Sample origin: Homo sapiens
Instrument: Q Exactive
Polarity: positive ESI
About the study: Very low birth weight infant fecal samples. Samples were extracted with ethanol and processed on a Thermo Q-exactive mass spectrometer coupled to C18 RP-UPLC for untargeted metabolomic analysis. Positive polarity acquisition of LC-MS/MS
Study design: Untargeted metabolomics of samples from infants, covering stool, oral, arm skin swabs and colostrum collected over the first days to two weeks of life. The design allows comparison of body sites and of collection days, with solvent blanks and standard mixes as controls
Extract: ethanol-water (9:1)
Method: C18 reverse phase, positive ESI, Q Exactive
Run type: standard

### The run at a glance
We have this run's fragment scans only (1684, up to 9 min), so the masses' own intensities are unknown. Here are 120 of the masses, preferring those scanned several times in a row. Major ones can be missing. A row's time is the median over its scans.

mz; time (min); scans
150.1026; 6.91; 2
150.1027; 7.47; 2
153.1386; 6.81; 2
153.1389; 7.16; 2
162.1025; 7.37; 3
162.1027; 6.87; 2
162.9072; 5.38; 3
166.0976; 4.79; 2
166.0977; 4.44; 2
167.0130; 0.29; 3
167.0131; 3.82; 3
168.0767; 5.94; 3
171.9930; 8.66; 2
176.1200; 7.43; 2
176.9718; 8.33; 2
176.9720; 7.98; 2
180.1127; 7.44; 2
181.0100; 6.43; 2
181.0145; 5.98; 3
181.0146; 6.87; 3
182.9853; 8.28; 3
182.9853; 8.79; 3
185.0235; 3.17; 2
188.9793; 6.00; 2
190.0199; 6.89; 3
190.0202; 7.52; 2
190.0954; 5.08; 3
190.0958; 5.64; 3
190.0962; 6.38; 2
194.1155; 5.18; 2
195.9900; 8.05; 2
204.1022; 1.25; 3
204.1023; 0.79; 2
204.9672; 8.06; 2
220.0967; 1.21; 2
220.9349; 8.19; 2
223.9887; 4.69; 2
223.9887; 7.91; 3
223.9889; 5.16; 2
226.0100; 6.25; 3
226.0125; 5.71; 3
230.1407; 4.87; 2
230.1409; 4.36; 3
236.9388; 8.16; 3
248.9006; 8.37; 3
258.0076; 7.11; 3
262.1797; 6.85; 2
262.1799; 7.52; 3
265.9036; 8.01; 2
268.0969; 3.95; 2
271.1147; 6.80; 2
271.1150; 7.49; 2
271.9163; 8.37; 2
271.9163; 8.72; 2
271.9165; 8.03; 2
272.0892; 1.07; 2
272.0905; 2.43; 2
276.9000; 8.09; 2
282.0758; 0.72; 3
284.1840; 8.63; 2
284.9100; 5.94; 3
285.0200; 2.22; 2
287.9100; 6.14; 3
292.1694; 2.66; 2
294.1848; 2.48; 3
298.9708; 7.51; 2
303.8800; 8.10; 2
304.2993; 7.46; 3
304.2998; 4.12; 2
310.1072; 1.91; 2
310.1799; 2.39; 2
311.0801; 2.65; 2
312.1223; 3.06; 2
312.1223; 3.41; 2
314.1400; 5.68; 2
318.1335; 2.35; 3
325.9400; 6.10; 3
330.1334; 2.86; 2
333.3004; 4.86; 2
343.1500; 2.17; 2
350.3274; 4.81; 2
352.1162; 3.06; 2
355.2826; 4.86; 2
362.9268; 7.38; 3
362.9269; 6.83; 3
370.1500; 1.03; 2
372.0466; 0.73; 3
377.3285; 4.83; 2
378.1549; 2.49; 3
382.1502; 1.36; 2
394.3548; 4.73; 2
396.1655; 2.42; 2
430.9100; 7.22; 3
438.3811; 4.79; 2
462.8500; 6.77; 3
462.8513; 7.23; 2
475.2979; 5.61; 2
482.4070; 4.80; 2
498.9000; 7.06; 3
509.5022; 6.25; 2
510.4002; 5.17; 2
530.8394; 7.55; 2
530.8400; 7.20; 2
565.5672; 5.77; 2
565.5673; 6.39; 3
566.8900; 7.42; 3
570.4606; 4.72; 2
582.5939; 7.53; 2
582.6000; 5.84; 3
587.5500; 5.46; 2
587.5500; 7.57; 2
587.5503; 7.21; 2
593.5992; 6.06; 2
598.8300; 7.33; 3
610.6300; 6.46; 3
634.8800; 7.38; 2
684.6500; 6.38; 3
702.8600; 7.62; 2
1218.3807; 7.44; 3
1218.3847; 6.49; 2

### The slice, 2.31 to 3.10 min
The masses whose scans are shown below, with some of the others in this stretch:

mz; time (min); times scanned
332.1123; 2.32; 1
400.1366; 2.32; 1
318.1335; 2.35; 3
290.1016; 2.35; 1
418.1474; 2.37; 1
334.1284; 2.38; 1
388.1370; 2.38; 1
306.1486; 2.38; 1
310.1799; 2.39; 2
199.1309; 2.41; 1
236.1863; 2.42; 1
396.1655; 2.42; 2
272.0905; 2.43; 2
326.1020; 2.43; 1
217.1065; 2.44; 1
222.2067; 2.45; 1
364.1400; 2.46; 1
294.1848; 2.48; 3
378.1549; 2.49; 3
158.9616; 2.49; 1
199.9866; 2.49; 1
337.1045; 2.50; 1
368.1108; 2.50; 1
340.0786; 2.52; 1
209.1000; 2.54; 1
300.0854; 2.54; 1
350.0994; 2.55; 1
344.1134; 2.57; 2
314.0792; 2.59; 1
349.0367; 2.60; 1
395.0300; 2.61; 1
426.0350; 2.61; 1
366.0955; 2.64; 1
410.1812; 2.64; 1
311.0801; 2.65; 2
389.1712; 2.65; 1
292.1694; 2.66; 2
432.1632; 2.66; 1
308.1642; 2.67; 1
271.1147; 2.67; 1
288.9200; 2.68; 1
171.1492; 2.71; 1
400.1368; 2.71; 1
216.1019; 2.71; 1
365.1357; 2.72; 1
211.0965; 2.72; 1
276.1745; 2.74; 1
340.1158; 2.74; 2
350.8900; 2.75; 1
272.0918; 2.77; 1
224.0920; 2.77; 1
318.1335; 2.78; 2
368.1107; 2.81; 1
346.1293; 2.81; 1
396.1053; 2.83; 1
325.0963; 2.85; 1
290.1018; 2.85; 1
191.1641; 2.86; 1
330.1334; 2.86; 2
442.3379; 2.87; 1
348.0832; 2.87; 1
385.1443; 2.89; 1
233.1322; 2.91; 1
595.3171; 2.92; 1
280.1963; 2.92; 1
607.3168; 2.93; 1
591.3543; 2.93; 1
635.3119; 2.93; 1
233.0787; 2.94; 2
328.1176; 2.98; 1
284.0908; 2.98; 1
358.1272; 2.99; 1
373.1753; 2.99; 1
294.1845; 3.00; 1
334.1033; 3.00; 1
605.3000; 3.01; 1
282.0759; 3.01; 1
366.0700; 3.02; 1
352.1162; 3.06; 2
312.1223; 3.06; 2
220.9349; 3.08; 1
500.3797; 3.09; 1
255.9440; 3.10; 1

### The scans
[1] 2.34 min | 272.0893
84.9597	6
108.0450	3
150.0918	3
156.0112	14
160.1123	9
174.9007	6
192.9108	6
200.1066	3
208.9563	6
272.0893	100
Best ion formula, uncertain: C13H15NNaO4+. A better scan would help confirm this.

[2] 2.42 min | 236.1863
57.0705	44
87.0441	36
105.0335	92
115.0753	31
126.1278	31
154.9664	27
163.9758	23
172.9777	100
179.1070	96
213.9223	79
Best ion formula, uncertain: C11H26NO4+. The call may need more than this one scan.

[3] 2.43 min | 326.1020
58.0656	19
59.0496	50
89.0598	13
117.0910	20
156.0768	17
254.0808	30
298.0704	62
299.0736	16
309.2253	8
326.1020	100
Ion C18H16NO5+, likely [M+H]+ of C18H15NO5; structure open. A better scan would help confirm this. Confidence 0.74.
Assigned peaks:
- 58.0656 = C3H8N+
- 59.0496 = C3H7O+
- 254.0808 = C15H12NO3+ loss of C3H4O2
- 298.0704 = C16H12NO5+ loss of C2H4
- 326.1020 = precursor

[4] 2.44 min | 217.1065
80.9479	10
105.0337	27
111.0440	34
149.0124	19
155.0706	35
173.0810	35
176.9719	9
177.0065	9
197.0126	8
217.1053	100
Formula candidates: C10H17O5+ 0.77. The first would be C10H16O5 as [M+H]+. Under C10H17O5+: fragments: 173.0810 C8H13O4+, 155.0706 C8H11O3+, 111.0440 C6H7O2+, 105.0337 C7H5O+.

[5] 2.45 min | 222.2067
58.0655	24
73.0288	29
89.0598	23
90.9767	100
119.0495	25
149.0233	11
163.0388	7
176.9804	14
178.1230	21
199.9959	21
Not annotated.

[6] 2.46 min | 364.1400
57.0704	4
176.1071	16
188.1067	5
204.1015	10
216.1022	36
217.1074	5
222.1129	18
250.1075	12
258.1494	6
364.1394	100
Composition C18H22NO7+; not identified further. A better scan would help confirm this. Confidence 0.91.
Assigned peaks:
- 57.0704 = C4H9+
- 176.1071 = C11H14NO+ loss of C7H8O6
- 188.1067 = C12H14NO+ loss of C6H8O6
- 204.1015 = C12H14NO2+ loss of C6H8O5
- 216.1022 = C13H14NO2+ loss of C5H8O5
- 222.1129 = C12H16NO3+ loss of C6H6O4
- 250.1075 = C13H16NO4+ loss of C5H6O3
- 258.1494 = C16H20NO2+ loss of C2H2O5
- 364.1394 = precursor

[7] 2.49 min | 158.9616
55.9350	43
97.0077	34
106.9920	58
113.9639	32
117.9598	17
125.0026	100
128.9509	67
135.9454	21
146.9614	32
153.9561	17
Likely salt cluster ion. Confidence 0.80.

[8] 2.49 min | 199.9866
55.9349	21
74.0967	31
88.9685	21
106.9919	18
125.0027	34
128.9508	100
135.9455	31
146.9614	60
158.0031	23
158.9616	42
Probably not a sample metabolite as such: iron adduct ion, FeC5H8N2O3+. Confidence 0.95.

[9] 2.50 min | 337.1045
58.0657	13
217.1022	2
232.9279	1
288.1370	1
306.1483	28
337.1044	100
Best ion formula, uncertain: C18H18NaO5+. A better scan would help confirm this.

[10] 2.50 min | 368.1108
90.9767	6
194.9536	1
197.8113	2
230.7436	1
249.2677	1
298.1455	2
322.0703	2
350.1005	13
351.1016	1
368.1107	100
Best ion formula, uncertain: C18H19NNaO6+. Confidence 0.52.
Assigned peaks:
- 322.0703 = C16H13NNaO5+ loss of C2H6O
- 350.1005 = C18H17NNaO5+ loss of H2O
- 368.1107 = precursor

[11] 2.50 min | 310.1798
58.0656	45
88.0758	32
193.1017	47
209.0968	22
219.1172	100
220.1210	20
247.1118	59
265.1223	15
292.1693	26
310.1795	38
Best ion formula, uncertain: C20H24NO2+. Confidence 0.80.
Assigned peaks:
- 58.0656 = C3H8N+
- 88.0758 = C4H10NO+
- 193.1017 = C15H13+ loss of C5H11NO2
- 209.0968 = C15H13O+ loss of C5H11NO
- 219.1172 = C17H15+ loss of C3H9NO2
- 247.1118 = C18H15O+
- 265.1223 = C18H17O2+ loss of C2H7N
- 292.1693 = C20H22NO+ loss of H2O
- 310.1795 = precursor

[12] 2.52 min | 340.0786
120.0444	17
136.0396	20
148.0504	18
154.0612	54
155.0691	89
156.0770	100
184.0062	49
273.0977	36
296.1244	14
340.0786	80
Ion C13H15N4O5S+, likely [M+H]+ of C13H14N4O5S; structure open. The selected precursor is its M+1 isotope peak. Confidence 0.79.

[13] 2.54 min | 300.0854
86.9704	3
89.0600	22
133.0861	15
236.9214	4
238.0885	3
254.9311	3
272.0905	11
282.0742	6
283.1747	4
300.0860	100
Mass differences fit H2O to 282.0742, CO to 272.0905. Low-mass fragments fit 89.0600 C4H9O2+.

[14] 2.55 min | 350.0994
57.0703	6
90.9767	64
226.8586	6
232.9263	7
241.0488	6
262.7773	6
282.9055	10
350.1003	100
Best ion formula, uncertain: C18H17NNaO5+. Another ion of the same compound would help confirm this.

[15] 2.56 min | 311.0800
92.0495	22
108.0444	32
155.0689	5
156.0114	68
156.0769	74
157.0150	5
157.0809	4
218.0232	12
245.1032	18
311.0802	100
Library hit: Sulfadimethoxine; C12H14N4O4S; [M+H]+; COc1cc(NS(=O)(=O)c2ccc(N)cc2)nc(OC)n1. Ambiguous: Sulfadoxine (COc1ncnc(NS(=O)(=O)c2ccc(N)cc2)c1OC) fits too. Belongs to Benzene and substituted derivatives.
Assigned peaks:
- 92.0495 = C6H6N+
- 108.0444 = C6H6NO+
- 156.0114 = C6H6NO2S+ loss of C6H9N3O2
- 156.0769 = C6H10N3O2+ loss of C6H5NO2S
- 218.0232 = C6H8N3O4S+ loss of C6H7N
- 245.1032 = C12H13N4O2+ loss of H2O2S
- 311.0802 = precursor

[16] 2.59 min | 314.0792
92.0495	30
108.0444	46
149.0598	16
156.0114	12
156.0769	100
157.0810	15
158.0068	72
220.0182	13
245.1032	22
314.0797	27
Low-mass fragments fit 92.0495 C6H6N+.

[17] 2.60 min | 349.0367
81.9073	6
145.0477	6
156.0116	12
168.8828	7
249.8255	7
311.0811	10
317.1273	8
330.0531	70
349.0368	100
Appears at about the same time as scan 15, and the two masses fit one molecule, C12H14N4O4S, as [M+H]+ there and [M+K]+ here. That would make the ion C12H14KN4O4S+.

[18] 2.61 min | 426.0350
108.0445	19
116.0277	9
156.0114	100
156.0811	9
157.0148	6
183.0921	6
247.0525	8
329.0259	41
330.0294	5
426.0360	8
Ion C15H16N5O4S3+, likely [M+H]+ of C15H15N5O4S3; structure open. Confidence 0.99. Likely class: Benzene and substituted derivatives.
Assigned peaks:
- 108.0445 = C6H6NO+
- 116.0277 = C3H6N3S+
- 156.0114 = C6H6NO2S+
- 156.0811 = C11H10N+
- 329.0259 = C10H11N5O4S2+•
- 426.0360 = precursor
Chance of each structure for C15H15N5O4S3 [M+H]+:
- Cc1nnc(NS(=O)(=O)c2ccc(NS(=O)(=O)c3ccc(N)cc3)cc2)s1 (in silico) (0.22)
- not listed (0.78)

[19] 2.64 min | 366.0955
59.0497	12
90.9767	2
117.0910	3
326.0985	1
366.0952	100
Ion C18H17NNaO6+, likely [M+Na]+ of C18H17NO6; structure open. Another ion of the same compound would help confirm this. Confidence 0.72.
Assigned peaks:
- 59.0497 = C3H7O+
- 366.0952 = precursor

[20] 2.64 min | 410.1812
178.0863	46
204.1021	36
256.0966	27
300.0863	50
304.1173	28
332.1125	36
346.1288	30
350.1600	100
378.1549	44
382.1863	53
Ion C20H28NO8+, likely [M+H]+ of C20H27NO8; structure open. Confidence 0.85.
Assigned peaks:
- 178.0863 = C10H12NO2+
- 204.1021 = C12H14NO2+
- 304.1173 = C16H18NO5+ loss of C4H10O3
- 332.1125 = C17H18NO6+
- 346.1288 = C18H20NO6+
- 350.1600 = C18H24NO6+ loss of C2H4O2
- 378.1549 = C19H24NO7+ loss of CH4O
- 382.1863 = C19H28NO7+ loss of CO

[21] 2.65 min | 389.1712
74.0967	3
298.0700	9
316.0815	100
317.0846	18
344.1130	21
Best ion formula, uncertain: C20H25N2O6+. Confidence 0.55.
Assigned peaks:
- 316.0815 = C16H14NO6+ loss of C4H11N
- 344.1130 = C18H18NO6+ loss of C2H7N

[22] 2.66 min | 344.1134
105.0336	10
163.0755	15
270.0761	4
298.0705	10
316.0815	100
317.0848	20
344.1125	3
Elutes with scan 19, and together they fit one molecule, C18H17NO6, as [M+Na]+ there and [M+H]+ here. That would make the ion C18H18NO6+.
Assigned peaks:
- 105.0336 = C7H5O+
- 163.0755 = C10H11O2+ loss of C8H7NO4
- 270.0761 = C15H12NO4+ loss of C3H6O2
- 298.0705 = C16H12NO5+ loss of C2H6O
- 316.0815 = C16H14NO6+ loss of C2H4
- 344.1125 = precursor

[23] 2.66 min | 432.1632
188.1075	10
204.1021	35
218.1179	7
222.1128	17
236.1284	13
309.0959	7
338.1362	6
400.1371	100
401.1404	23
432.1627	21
Elutes with scan 20, and the two masses fit one molecule, C20H27NO8, as [M+H]+ there and [M+Na]+ here. That would make the ion C20H27NNaO8+.
Assigned peaks:
- 188.1075 = C12H14NO+
- 204.1021 = C12H14NO2+
- 218.1179 = C13H16NO2+
- 222.1128 = C12H16NO3+
- 236.1284 = C13H18NO3+ loss of C7H9NaO5
- 338.1362 = C18H21NNaO4+ loss of C2H6O4
- 400.1371 = C19H23NNaO7+ loss of CH4O
- 432.1627 = precursor

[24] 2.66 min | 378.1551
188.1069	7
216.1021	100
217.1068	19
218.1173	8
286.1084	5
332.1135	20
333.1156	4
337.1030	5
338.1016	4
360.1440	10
Composition C19H24NO7+; not identified further. Confidence 0.98.
Assigned peaks:
- 188.1069 = C12H14NO+ loss of C7H10O6
- 216.1021 = C13H14NO2+ loss of C6H10O5
- 218.1173 = C13H16NO2+ loss of C6H8O5
- 286.1084 = C16H16NO4+ loss of C3H8O3
- 332.1135 = C17H18NO6+ loss of C2H6O
- 360.1440 = C19H22NO6+ loss of H2O

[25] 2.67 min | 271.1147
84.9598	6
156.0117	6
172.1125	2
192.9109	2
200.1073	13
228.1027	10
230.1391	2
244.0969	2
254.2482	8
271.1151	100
Best ion formula, uncertain: C11H20NaO6+. Another ion of the same compound would help confirm this.

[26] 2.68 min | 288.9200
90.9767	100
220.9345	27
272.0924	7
Likely inorganic or metal-containing ion. A better scan would help confirm this. Confidence 0.70.

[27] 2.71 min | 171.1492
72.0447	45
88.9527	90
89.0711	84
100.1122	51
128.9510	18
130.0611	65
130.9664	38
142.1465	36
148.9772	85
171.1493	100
Ion C9H19N2O+, likely [M+H]+ of C9H18N2O; structure open. Some main peaks are unassigned, so the spectrum may be mixed.

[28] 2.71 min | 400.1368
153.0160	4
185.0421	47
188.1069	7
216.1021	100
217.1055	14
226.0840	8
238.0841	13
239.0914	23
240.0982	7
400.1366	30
Ion C19H23NNaO7+, likely [M+Na]+ of C19H23NO7; structure open. Confidence 0.85.
Assigned peaks:
- 185.0421 = C6H10NaO5+
- 188.1069 = C12H14NO+
- 216.1021 = C13H14NO2+ loss of C6H9NaO5
- 226.0840 = C12H13NNaO2+ loss of C7H10O5
- 238.0841 = C13H13NNaO2+ loss of C6H10O5
- 239.0914 = C12H15O5+ loss of C7H8NNaO2
- 240.0982 = C13H15NNaO2+ loss of C6H8O5
- 400.1366 = precursor

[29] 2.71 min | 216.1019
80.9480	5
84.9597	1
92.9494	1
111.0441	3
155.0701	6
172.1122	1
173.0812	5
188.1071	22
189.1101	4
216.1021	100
Best ion formula, uncertain: C13H14NO2+. Confidence 0.53.
Assigned peaks:
- 111.0441 = C6H7O2+ loss of C7H7N
- 172.1122 = C12H14N+ loss of CO2
- 188.1071 = C12H14NO+ loss of CO
- 216.1021 = precursor

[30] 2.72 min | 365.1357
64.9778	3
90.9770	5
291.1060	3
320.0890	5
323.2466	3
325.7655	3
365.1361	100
Best ion formula, uncertain: C20H22NaO5+. A better scan would help confirm this.

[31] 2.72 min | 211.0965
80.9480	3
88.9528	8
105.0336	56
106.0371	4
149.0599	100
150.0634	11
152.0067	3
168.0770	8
[M+H]+ of C11H14O4; best candidate, uncertain: 2-(2-Hydroxyethoxy)ethyl benzoate, O=C(OCCOCCO)c1ccccc1. Confidence 0.57. Likely class: Benzene and substituted derivatives.
Assigned peaks:
- 105.0336 = C7H5O+ loss of C4H10O3
- 149.0599 = C9H9O2+ loss of C2H6O2
Chance of each structure for C11H14O4 [M+H]+:
- 2-(2-Hydroxyethoxy)ethyl benzoate, O=C(OCCOCCO)c1ccccc1 (0.57)
- not listed (0.43)

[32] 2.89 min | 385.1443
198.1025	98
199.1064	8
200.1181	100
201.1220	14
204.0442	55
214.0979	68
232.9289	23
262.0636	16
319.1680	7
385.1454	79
Ion C18H21N6O2S+, likely [M+H]+ of C18H20N6O2S; structure open. Confidence 0.99. Likely class: Benzene and substituted derivatives.
Assigned peaks:
- 200.1181 = C12H14N3+ loss of C6H7N3O2S
- 214.0979 = C12H12N3O+ loss of C6H9N3OS
- 262.0636 = C12H12N3O2S+ loss of C6H9N3
- 319.1680 = C18H19N6+ loss of H2O2S
- 385.1454 = precursor
Chance of each structure for C18H20N6O2S [M+H]+:
- Cc1cc(C)nc(Nc2ccc(S(=O)(=O)Nc3nc(C)cc(C)n3)cc2)n1 (in silico) (0.23)
- not listed (0.77)

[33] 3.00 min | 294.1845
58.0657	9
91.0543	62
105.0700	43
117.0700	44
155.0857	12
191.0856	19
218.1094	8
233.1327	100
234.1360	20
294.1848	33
Composition C20H24NO+; not identified further. Confidence 1.00. Likely class: Dibenzocycloheptenes.
Assigned peaks:
- 58.0657 = C3H8N+
- 91.0543 = C7H7+
- 105.0700 = C8H9+ loss of C12H15NO
- 117.0700 = C9H9+ loss of C11H15NO
- 155.0857 = C12H11+ loss of C8H13NO
- 191.0856 = C15H11+ loss of C5H13NO
- 233.1327 = C18H17+ loss of C2H7NO
- 294.1848 = precursor

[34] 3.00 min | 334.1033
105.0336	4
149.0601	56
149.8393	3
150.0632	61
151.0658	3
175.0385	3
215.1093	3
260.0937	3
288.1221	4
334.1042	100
Composition C18H17NNaO4+; not identified further. Another ion of the same compound would help confirm this.

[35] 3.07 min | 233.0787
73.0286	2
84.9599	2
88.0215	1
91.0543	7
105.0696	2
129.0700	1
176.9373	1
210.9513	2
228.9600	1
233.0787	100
Ion C11H14NaO4+, likely [M+Na]+ of C11H14O4; structure open. Confidence 0.90.
Assigned peaks:
- 73.0286 = C3H5O2+ loss of C8H9NaO2
- 91.0543 = C7H7+ loss of C4H7NaO4
- 105.0696 = C8H9+ loss of C3H5NaO4
- 129.0700 = C10H9+
- 233.0787 = precursor

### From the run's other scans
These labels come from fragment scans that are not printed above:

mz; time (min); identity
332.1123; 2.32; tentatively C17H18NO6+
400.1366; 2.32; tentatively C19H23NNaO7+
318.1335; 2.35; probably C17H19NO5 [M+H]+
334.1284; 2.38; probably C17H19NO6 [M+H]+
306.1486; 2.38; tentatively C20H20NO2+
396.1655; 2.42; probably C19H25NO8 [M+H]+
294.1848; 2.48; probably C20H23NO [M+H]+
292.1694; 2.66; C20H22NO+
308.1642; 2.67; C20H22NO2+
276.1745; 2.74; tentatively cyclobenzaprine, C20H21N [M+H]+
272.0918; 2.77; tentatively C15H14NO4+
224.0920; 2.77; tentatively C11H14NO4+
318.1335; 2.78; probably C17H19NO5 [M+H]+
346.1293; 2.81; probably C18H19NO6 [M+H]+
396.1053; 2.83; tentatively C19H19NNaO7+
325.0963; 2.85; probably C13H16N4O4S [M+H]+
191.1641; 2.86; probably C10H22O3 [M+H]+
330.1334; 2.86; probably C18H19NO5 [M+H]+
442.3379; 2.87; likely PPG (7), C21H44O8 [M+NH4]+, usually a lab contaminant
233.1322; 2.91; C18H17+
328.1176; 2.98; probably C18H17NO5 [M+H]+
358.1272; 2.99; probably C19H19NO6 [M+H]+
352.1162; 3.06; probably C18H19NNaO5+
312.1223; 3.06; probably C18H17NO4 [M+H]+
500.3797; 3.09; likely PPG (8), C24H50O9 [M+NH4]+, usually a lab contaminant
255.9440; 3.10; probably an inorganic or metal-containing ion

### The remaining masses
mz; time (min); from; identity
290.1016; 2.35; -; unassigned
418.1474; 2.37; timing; probably [M+Na]+ of the molecule that gives 396.1655 (C19H25NO8)
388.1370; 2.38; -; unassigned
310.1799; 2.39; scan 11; tentatively C20H24NO2+
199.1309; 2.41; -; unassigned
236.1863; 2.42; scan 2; tentatively C11H26NO4+
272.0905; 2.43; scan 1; tentatively C13H15NNaO4+
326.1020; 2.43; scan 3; probably C18H15NO5 [M+H]+
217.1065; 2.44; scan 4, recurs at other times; unassigned (perhaps background, or a peak's tail)
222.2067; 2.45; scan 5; unassigned
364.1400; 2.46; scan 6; probably C18H22NO7+
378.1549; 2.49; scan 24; C19H24NO7+
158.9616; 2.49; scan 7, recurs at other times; probably a salt cluster ion (perhaps background, or a peak's tail)
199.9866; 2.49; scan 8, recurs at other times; probably an iron adduct ion (perhaps background, or a peak's tail)
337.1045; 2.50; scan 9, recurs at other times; tentatively C18H18NaO5+ (perhaps background, or a peak's tail)
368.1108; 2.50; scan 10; tentatively C18H19NNaO6+
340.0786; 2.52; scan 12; perhaps an isotope peak of C13H15N4O5S+
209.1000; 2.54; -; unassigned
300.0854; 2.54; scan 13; unassigned
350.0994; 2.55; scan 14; tentatively C18H17NNaO5+
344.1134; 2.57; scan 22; probably C18H17NO6 [M+H]+
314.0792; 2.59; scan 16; unassigned
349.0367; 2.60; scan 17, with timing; probably [M+K]+ of the molecule that gives 311.0801 (putatively Sulfadimethoxine or an isomer), often an added standard
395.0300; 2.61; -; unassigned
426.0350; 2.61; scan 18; probably C15H15N5O4S3 [M+H]+
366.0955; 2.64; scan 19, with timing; probably [M+Na]+ of the molecule that gives 344.1134 (C18H17NO6)
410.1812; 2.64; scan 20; probably C20H27NO8 [M+H]+
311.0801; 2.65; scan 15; putatively Sulfadimethoxine or an isomer, C12H14N4O4S [M+H]+, often an added standard
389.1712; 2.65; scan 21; tentatively C20H25N2O6+
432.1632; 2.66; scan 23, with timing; probably [M+Na]+ of the molecule that gives 410.1812 (C20H27NO8)
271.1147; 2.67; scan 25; tentatively C11H20NaO6+
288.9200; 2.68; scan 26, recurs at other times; probably an inorganic or metal-containing ion (perhaps background, or a peak's tail)
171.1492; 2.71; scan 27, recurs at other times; probably C9H18N2O [M+H]+ (the spectrum may be mixed) (perhaps background, or a peak's tail)
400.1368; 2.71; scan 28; probably C19H23NO7 [M+Na]+
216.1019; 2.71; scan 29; tentatively C13H14NO2+
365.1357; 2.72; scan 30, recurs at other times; tentatively C20H22NaO5+ (perhaps background, or a peak's tail)
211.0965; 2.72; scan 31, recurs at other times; tentatively 2-(2-Hydroxyethoxy)ethyl benzoate, C11H14O4 [M+H]+, usually a lab contaminant (perhaps background, or a peak's tail)
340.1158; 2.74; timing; probably [M+Na]+ of the molecule that gives 318.1335 (C17H19NO5)
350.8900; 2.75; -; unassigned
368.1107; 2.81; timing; probably [M+Na]+ of the molecule that gives 346.1293 (C18H19NO6)
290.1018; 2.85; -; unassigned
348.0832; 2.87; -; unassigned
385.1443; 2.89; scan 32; probably C18H20N6O2S [M+H]+
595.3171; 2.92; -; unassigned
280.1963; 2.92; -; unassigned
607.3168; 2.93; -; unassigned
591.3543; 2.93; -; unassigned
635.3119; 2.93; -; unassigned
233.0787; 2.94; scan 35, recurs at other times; probably C11H14O4 [M+Na]+ (perhaps background, or a peak's tail)
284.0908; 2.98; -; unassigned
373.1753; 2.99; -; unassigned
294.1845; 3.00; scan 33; C20H24NO+
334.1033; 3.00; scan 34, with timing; probably [M+Na]+ of the molecule that gives 312.1223 (C18H17NO4)
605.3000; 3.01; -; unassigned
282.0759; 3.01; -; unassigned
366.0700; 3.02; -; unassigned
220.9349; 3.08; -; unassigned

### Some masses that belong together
- At 2.42 min, 2 masses probably come from one molecule, C19H25NO8: 396.1655 [M+H]+ and 418.1474 [M+Na]+.
- At 2.57 min, 2 masses probably come from one molecule, C18H17NO6: 344.1134 [M+H]+ and 366.0955 [M+Na]+.
- At 2.64 min, 2 masses probably come from one molecule, C20H27NO8: 410.1812 [M+H]+ and 432.1632 [M+Na]+.
- At 2.65 min, 2 masses probably come from one molecule, putatively Sulfadimethoxine or an isomer (C12H14N4O4S), often an added standard: 311.0801 [M+H]+ and 349.0367 [M+K]+.
- At 2.78 min, 2 masses probably come from one molecule, C17H19NO5: 318.1335 [M+H]+ and 340.1158 [M+Na]+.
- At 2.81 min, 2 masses probably come from one molecule, C18H19NO6: 346.1293 [M+H]+ and 368.1107 [M+Na]+.
- At 3.06 min, 2 masses probably come from one molecule, C18H17NO4: 312.1223 [M+H]+ and 334.1033 [M+Na]+.